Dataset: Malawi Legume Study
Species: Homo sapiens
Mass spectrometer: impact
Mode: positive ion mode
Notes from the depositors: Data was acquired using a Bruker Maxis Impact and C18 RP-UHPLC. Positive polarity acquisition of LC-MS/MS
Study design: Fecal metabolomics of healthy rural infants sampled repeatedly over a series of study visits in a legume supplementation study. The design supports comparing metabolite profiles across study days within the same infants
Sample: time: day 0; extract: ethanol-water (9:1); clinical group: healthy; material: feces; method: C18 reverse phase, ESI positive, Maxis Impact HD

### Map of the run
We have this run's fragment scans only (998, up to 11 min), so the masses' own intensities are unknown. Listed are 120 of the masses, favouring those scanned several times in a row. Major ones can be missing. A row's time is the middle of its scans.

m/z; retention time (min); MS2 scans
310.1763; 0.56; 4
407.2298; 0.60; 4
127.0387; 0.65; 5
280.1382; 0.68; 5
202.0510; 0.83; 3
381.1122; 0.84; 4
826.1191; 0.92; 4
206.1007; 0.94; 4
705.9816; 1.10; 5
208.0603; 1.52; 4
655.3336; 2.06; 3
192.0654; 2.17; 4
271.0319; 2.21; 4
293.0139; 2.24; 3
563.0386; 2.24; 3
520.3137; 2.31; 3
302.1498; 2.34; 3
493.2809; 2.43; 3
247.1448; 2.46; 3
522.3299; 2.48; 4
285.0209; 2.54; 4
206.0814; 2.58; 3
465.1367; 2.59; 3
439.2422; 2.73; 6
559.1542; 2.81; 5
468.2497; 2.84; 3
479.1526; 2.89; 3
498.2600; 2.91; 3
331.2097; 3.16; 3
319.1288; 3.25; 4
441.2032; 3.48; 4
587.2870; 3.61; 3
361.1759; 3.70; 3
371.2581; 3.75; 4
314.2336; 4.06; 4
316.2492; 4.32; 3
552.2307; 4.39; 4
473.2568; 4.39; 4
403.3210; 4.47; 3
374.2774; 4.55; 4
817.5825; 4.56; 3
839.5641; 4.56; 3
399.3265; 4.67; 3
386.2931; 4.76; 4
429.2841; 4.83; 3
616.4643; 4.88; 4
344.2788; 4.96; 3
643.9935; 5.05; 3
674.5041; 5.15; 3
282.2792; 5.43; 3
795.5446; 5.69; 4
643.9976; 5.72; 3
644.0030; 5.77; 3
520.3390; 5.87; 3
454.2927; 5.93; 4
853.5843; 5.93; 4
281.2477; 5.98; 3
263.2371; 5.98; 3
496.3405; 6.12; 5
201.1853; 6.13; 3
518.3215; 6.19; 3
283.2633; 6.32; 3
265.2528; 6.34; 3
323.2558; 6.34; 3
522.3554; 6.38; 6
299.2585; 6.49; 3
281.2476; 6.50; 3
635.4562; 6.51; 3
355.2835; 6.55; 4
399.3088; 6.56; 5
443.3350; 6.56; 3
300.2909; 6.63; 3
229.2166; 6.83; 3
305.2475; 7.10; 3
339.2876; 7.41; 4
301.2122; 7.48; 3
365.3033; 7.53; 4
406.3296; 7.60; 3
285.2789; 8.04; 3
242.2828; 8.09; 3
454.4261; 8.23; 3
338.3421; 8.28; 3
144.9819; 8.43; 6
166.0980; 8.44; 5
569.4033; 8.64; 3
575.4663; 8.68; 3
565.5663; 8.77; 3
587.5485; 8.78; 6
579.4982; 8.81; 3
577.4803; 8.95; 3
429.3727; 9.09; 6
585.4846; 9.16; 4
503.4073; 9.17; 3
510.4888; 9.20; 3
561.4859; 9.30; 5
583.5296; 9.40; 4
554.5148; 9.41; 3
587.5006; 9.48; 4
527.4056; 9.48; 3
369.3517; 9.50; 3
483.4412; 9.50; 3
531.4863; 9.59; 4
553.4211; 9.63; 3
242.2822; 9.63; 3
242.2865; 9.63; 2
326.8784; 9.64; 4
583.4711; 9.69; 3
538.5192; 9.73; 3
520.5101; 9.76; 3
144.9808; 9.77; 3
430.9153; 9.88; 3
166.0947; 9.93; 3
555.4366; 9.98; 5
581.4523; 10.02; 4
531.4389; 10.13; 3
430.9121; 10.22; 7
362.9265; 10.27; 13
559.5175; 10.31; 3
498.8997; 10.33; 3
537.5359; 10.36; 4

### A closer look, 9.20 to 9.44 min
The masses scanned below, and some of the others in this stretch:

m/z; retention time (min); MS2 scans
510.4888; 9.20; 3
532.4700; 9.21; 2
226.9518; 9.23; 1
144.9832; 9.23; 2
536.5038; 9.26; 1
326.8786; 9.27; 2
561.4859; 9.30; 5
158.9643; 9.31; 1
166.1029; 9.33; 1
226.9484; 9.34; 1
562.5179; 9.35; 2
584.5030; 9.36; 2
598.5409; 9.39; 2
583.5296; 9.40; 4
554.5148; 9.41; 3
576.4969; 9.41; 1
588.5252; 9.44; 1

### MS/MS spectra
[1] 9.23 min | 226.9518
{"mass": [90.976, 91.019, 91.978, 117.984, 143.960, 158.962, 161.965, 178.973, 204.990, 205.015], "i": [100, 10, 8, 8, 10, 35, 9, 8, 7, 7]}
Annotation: Reads as salt cluster ion. Estimated probability 0.97.

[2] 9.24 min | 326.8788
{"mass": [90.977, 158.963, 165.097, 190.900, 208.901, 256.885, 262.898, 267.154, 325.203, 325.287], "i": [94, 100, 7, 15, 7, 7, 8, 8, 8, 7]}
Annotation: Reads as salt cluster ion (C2H4O4Cl2F3Na3K+). This scan alone may not settle the call. Estimated probability 0.92.

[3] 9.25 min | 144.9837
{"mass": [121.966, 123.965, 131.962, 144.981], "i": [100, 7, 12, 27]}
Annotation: Reads as inorganic or metal-containing ion. Estimated probability 0.80.

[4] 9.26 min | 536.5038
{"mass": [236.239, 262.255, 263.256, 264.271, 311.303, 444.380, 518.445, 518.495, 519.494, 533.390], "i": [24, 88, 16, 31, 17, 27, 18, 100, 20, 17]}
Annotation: Probably Cer 34:2;O2, C34H65NO3, as [M+H]+.

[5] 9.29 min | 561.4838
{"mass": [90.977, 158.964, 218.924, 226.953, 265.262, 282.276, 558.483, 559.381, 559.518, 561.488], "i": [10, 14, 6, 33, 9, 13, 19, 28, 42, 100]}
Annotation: Ion formula C34H66NaO4+; adduct and structure open. Another ion of the same compound would help confirm this.

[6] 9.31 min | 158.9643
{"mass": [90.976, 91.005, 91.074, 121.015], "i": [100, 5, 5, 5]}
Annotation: Reads as salt cluster ion. Estimated probability 0.65.

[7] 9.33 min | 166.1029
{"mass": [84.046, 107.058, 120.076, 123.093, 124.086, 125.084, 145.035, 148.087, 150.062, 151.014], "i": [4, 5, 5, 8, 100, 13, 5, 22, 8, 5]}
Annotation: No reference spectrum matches. Formula: undetermined.

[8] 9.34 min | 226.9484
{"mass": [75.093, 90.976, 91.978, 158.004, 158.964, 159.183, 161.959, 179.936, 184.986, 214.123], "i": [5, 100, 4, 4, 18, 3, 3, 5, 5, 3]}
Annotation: Reads as salt cluster ion. Estimated probability 0.80.

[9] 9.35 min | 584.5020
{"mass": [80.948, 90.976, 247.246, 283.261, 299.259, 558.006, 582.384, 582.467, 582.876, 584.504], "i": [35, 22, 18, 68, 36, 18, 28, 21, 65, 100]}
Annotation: Best ion formula, uncertain: C36H67NNaO3+. Another ion of the same compound would help confirm this.

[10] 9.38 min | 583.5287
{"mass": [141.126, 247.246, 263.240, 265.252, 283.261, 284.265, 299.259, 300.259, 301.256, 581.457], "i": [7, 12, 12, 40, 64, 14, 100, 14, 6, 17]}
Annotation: Ion formula C36H71O5+; adduct and structure open. This scan alone may not settle the call. Estimated probability 0.96.
Candidates for C36H70O5 [M+H]+, with the chance of each:
- 12-(12-hydroxyoctadecanoyloxy)octadecanoic acid, CCCCCCC(O)CCCCCCCCCCC(=O)OC(CCCCCC)CCCCCCCCCCC(=O)O (0.13)
- 12-(7-hydroxyoctadecanoyloxy)octadecanoic acid, CCCCCCCCCCCC(O)CCCCCC(=O)OC(CCCCCC)CCCCCCCCCCC(=O)O (0.09)
- 2-(2-hexadecanoyloxyethoxy)ethyl hexadecanoate, CCCCCCCCCCCCCCCC(=O)OCCOCCOC(=O)CCCCCCCCCCCCCCC (0.03)
- not listed (0.75)

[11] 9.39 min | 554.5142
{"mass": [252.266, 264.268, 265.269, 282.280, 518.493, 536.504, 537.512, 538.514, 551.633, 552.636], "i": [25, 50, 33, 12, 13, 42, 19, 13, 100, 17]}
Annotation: Ion formula C34H68NO4+; adduct and structure open. This scan alone may not settle the call.

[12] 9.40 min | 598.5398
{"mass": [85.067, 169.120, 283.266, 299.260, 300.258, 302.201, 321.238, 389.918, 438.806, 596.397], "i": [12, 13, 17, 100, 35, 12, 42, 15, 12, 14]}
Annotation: C36H72NO5+; most likely C36H68O5 as [M+NH4]+. No structure assigned. Some main peaks are unassigned, so the spectrum may be mixed.

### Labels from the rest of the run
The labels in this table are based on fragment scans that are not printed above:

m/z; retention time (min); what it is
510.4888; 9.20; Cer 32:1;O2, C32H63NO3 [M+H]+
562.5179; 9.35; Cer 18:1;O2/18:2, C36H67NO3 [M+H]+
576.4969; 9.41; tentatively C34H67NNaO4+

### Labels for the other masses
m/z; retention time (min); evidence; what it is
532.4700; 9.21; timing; probably [M+Na]+ of the molecule that gives 510.4888 (Cer 32:1;O2)
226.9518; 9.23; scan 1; probably a salt cluster ion
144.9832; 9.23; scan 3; probably an inorganic or metal-containing ion
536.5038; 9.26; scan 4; likely Cer 34:2;O2, C34H65NO3 [M+H]+
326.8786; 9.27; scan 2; probably a salt cluster ion
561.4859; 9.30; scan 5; probably C34H66NaO4+
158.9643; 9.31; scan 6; probably a salt cluster ion
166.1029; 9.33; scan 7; unknown
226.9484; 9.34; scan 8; probably a salt cluster ion
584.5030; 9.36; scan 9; tentatively C36H67NNaO3+
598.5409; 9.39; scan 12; probably C36H68O5 [M+NH4]+ (the spectrum may be mixed)
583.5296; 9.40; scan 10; probably C36H71O5+
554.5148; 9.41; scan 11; probably C34H68NO4+
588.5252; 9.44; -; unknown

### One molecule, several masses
- At 9.20 min, 2 masses probably come from one molecule, Cer 32:1;O2 (C32H63NO3): 510.4888 [M+H]+ and 532.4700 [M+Na]+.